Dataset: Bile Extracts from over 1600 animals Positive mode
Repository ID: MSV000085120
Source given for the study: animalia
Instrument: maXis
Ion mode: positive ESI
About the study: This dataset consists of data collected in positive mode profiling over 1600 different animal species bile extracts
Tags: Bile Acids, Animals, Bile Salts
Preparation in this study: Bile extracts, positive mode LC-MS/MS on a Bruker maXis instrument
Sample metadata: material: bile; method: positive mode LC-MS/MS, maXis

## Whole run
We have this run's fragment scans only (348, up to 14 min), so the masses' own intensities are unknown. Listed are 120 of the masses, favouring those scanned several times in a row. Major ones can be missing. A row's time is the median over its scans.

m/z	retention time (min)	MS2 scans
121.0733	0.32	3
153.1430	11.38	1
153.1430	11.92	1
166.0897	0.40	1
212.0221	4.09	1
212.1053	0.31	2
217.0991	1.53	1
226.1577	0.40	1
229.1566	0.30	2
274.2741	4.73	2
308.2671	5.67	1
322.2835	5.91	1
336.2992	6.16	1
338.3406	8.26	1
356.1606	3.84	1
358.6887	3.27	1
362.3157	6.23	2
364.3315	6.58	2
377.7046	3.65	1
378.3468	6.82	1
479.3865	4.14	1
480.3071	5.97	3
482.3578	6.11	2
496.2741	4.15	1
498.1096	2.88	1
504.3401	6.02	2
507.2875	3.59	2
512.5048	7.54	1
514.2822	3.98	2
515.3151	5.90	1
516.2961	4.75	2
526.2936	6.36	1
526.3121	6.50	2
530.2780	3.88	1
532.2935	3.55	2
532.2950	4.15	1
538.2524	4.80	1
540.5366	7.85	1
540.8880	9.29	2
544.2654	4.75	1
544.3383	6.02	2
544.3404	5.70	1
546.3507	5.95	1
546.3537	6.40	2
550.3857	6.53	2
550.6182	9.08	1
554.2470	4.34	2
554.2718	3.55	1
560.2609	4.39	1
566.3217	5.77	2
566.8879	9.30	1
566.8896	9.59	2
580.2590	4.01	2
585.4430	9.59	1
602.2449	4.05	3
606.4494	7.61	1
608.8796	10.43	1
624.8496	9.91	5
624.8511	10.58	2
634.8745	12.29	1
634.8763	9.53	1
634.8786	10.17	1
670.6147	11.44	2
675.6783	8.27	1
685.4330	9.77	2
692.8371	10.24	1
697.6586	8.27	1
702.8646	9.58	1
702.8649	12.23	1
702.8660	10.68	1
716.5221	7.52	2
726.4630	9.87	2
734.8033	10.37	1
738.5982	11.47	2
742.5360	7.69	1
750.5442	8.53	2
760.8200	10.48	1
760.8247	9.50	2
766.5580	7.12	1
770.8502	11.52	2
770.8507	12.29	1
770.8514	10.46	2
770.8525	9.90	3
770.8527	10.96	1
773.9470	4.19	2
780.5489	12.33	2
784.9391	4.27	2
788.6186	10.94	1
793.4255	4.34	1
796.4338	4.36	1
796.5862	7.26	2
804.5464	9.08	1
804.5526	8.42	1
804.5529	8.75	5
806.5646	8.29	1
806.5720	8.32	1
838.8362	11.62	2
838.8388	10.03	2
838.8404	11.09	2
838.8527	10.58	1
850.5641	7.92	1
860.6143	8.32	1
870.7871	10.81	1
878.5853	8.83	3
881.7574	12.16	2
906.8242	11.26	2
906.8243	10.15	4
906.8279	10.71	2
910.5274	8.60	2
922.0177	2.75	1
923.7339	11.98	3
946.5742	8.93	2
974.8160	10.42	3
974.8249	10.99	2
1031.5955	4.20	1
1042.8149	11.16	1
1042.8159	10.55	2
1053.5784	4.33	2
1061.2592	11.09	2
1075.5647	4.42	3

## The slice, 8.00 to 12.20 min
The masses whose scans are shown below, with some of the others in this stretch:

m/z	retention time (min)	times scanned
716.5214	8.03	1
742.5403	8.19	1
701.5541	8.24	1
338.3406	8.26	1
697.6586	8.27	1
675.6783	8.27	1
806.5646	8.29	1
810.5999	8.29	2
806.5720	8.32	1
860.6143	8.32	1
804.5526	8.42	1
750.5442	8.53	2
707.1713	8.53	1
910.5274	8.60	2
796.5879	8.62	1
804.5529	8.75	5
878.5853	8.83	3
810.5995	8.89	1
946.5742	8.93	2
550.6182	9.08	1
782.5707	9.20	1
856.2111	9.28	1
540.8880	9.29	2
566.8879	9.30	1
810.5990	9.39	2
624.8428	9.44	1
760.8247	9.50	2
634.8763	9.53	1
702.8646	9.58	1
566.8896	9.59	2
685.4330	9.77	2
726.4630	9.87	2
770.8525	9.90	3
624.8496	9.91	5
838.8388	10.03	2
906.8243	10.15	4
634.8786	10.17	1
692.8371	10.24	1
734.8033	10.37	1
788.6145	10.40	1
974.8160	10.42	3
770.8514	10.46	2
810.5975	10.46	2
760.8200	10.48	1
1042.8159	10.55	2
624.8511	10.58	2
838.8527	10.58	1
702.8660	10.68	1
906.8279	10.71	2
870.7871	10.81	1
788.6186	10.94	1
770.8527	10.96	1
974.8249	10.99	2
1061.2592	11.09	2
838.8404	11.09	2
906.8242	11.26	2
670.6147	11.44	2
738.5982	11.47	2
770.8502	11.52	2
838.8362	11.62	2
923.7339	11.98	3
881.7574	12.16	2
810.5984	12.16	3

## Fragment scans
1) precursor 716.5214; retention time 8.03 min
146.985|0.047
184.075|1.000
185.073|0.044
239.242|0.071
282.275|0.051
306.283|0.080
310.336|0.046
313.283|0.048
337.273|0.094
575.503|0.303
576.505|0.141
The ion is C39H75NO8P+. Confidence 1.00.
Annotated peaks: 146.985 C4H4O4P+; 184.075 C12H10NO+; 337.273 C21H37O3+; 575.503 C37H67O4+

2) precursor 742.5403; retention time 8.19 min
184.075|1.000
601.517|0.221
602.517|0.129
The ion is C41H77NO8P+. Confidence 0.99.
Annotated peaks: 184.075 C12H10NO+; 601.517 C39H69O4+; 602.517 C38H68NO4+

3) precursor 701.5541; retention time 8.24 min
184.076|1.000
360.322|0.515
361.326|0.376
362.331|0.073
Lipid SM 34:2;O2 (C39H77N2O6P, [M+H]+); chains and positions are not fixed. Confidence 0.90.
Annotated peaks: 184.076 C12H10NO+

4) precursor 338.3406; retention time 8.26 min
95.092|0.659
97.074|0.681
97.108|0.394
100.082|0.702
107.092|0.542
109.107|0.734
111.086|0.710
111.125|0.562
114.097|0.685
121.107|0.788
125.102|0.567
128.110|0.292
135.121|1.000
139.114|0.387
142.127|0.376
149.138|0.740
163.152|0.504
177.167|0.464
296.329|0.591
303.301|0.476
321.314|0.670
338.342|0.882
Best ion formula, uncertain: C22H44NO+. Some main peaks are unassigned, so the spectrum may be mixed.

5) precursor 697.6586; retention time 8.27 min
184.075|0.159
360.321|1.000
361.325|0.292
The ion is C44H86N2NaO2+. Another ion of the same compound would help confirm this. Confidence 0.92.
Annotated peaks: 360.321 C22H43NNaO+

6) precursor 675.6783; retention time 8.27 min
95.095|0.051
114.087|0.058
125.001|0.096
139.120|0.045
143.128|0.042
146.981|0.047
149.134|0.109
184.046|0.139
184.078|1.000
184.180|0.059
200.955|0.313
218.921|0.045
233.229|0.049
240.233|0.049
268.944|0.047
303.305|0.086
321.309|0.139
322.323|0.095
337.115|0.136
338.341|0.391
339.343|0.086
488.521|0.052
Best ion formula, uncertain: C44H87N2O2+. A better scan would help confirm this. Some main peaks are unassigned, so the spectrum may be mixed.

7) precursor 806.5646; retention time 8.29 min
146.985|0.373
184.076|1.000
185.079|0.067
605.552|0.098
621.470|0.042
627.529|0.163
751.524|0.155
Likely formula C46H80NO8P ([M+H]+, ion C46H81NO8P+). Confidence 0.78. Class: Glycerophospholipids. A better scan would help confirm this.
Annotated peaks: 146.985 C4H4O4P+; 184.076 C12H10NO+; 605.552 C39H73O4+; 751.524 C43H76O8P+

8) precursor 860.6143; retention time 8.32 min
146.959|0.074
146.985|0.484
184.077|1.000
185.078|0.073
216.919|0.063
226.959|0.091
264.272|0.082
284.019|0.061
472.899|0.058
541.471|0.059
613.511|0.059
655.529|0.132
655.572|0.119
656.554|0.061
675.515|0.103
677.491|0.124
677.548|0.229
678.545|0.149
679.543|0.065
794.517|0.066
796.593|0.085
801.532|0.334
Likely the lipid PC 42:7 (C50H86NO8P, [M+H]+). Confidence 0.76.
Annotated peaks: 146.985 C4H4O4P+; 184.077 C12H10NO+; 677.491 C40H70O6P+; 796.593 C49H83NO5P+

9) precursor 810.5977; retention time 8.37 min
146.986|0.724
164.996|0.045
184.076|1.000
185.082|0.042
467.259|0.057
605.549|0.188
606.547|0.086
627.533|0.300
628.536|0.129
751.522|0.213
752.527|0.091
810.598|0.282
Likely formula C46H84NO8P ([M+H]+, ion C46H85NO8P+). A better scan would help confirm this. Confidence 0.87.
Annotated peaks: 164.996 C4H6O5P+; 184.076 C12H10NO+; 605.549 C39H73O4+; 606.547 C38H72NO4+; 627.533 C41H71O4+; 751.522 C43H76O8P+; 810.598 precursor

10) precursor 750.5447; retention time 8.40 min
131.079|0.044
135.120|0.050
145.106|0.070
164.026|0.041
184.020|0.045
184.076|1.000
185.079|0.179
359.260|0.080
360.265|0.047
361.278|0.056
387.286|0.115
Best ion formula, uncertain: C43H77NO7P+. A better scan would help confirm this. Confidence 0.74.
Annotated peaks: 184.076 C12H10NO+; 387.286 C25H39O3+

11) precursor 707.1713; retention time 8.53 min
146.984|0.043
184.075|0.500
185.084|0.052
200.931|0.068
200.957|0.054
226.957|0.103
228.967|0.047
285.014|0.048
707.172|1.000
Likely siloxane background ion. A better scan would help confirm this. Confidence 0.93.

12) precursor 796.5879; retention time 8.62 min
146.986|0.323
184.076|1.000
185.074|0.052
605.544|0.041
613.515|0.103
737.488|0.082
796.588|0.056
Best ion formula, uncertain: C45H83NO8P+.
Annotated peaks: 184.076 C12H10NO+; 796.588 precursor

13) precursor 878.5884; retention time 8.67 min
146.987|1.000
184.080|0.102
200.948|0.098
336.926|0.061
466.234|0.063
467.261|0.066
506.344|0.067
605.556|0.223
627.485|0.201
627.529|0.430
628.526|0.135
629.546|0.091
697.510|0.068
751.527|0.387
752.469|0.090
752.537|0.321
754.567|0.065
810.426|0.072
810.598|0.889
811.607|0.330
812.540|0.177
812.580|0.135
Best ion formula, uncertain: C47H86NNaO10P+. Another ion of the same compound would help confirm this. Confidence 0.79.
Annotated peaks: 184.080 C5H14NO6+

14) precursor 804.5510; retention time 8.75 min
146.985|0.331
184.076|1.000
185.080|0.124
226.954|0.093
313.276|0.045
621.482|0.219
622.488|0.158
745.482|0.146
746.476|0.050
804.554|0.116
The ion is C44H80NNaO8P+. Confidence 0.98.
Annotated peaks: 146.985 C4H4O4P+; 184.076 C12H10NO+; 622.488 C35H70NNaO4P+; 745.482 C41H71NaO8P+; 746.476 C40H70NNaO8P+; 804.554 precursor

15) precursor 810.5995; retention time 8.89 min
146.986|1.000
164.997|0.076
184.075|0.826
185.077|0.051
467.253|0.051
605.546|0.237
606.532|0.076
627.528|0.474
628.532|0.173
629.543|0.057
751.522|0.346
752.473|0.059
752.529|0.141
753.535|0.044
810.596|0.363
Likely formula C46H84NO8P ([M+H]+, ion C46H85NO8P+). A better scan would help confirm this. Confidence 0.78.
Annotated peaks: 184.075 C12H10NO+; 467.253 C25H40O6P+; 751.522 C43H76O8P+; 810.596 precursor

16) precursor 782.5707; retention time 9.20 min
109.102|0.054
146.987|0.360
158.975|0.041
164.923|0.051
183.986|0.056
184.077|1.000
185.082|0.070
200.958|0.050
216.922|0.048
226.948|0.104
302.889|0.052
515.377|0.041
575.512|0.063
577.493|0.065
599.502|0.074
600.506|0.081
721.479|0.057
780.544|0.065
Best ion formula, uncertain: C44H81NO8P+. A better scan would help confirm this.

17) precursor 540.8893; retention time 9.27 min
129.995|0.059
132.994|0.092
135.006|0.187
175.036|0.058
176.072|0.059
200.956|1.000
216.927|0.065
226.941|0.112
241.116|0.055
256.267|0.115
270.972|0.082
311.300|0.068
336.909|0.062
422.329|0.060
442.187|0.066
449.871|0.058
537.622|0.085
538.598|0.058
Likely inorganic or metal-containing ion. A better scan would help confirm this. Confidence 0.75.

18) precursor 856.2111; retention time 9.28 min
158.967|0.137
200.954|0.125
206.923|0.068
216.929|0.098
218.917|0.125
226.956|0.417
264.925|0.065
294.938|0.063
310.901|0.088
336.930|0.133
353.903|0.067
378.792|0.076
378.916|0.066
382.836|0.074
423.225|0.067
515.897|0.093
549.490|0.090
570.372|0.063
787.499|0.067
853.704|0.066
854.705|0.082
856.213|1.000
Best ion formula, uncertain: C42H40NaO18+. The selected precursor is its M+1 isotope peak.

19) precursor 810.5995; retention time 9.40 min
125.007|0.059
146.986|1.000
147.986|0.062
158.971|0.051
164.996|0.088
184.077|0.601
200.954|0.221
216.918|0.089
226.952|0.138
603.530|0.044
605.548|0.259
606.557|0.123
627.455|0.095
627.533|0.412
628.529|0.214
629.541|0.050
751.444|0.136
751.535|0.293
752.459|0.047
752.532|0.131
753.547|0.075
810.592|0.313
The ion is C44H86NNaO8P+. Confidence 0.95.
Annotated peaks: 184.077 C12H10NO+; 200.954 C4H3NaO6P+; 628.529 C38H71NNaO4+; 810.592 precursor

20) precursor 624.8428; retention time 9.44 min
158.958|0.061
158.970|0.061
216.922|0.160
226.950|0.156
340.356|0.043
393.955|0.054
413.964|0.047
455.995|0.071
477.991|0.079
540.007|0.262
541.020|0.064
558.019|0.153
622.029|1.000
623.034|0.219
Likely inorganic or metal-containing ion. A better scan would help confirm this. Confidence 0.78.

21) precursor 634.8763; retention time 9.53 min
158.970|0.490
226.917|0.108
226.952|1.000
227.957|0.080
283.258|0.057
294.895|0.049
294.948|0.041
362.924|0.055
Likely salt cluster ion. Confidence 0.80.

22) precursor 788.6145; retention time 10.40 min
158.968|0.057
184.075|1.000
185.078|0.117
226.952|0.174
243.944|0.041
phosphatidylcholine; PC 36:1; C44H86NO8P; [M+H]+.
Annotated peaks: 158.968 CH4O7P+

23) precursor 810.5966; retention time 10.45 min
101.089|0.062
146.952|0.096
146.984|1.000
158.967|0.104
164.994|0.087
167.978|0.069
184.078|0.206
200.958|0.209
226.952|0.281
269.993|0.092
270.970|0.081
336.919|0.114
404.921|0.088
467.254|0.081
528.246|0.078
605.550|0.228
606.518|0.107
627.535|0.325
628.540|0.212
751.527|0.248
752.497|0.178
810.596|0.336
Lipid PC 36:1 (C44H86NO8P, [M+Na]+); chains and positions are not fixed. Another ion of the same compound would help confirm this. Confidence 0.90.
Annotated peaks: 146.984 C4H4O4P+; 467.254 C23H41NaO6P+; 751.527 C41H77NaO8P+; 810.596 precursor

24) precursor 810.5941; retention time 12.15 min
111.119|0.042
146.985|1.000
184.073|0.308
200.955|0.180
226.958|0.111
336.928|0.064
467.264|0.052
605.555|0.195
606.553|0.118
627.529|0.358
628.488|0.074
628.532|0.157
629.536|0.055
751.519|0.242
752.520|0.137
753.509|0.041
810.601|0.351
The ion is C46H85NO8P+. Confidence 0.96.
Annotated peaks: 146.985 C4H4O4P+; 184.073 C5H15NO4P+; 605.555 C39H73O4+; 606.553 C35H77NO4P+; 751.519 C43H76O8P+; 752.520 C42H75NO8P+; 810.601 precursor

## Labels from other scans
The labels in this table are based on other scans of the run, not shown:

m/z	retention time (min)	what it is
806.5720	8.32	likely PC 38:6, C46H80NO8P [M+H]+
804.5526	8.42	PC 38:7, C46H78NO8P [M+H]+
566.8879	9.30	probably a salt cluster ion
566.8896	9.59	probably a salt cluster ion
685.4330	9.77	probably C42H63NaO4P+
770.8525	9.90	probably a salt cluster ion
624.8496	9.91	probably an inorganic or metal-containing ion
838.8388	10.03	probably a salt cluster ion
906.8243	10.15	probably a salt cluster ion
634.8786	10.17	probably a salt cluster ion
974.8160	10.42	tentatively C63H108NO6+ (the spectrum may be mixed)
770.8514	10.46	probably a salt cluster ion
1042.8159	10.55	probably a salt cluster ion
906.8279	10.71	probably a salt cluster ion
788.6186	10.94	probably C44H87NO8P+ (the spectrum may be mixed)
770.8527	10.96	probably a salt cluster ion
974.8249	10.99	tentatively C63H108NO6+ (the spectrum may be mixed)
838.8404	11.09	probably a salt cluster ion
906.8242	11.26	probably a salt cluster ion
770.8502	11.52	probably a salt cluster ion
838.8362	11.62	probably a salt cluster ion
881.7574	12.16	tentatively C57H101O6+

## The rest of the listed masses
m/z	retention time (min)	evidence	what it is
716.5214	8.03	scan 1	C39H75NO8P+
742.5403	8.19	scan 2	C41H77NO8P+
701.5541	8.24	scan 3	SM 34:2;O2, C39H77N2O6P [M+H]+
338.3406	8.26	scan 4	tentatively C22H44NO+ (the spectrum may be mixed)
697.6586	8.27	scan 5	probably C44H86N2NaO2+
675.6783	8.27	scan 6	tentatively C44H87N2O2+ (the spectrum may be mixed)
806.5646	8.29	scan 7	probably C46H80NO8P [M+H]+
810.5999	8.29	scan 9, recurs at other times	probably C46H84NO8P [M+H]+ (perhaps background, or a peak's tail)
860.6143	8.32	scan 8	likely PC 42:7, C50H86NO8P [M+H]+
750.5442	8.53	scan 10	tentatively C43H77NO7P+
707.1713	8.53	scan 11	probably a siloxane background ion
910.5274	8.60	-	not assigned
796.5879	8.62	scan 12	tentatively C45H83NO8P+
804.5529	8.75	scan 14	C44H80NNaO8P+
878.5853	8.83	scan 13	tentatively C47H86NNaO10P+
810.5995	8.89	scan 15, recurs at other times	probably C46H84NO8P [M+H]+ (perhaps background, or a peak's tail)
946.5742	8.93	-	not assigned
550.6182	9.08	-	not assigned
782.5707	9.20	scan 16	tentatively C44H81NO8P+
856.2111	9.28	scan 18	perhaps an isotope peak of C42H40NaO18+
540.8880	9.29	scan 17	probably an inorganic or metal-containing ion
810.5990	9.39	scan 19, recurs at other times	C44H86NNaO8P+ (perhaps background, or a peak's tail)
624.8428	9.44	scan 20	probably an inorganic or metal-containing ion
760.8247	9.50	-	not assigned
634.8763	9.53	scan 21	probably a salt cluster ion
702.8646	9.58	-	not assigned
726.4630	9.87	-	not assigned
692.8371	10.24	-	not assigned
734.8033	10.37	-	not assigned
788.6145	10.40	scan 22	PC 36:1, C44H86NO8P [M+H]+
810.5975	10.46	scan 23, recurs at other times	likely PC 36:1, C44H86NO8P [M+Na]+ (perhaps background, or a peak's tail)
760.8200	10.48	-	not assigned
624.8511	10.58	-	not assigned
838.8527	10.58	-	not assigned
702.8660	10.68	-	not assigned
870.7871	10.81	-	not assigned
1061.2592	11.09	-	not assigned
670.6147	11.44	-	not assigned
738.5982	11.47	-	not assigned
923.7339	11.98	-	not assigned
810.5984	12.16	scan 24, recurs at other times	C46H85NO8P+ (perhaps background, or a peak's tail)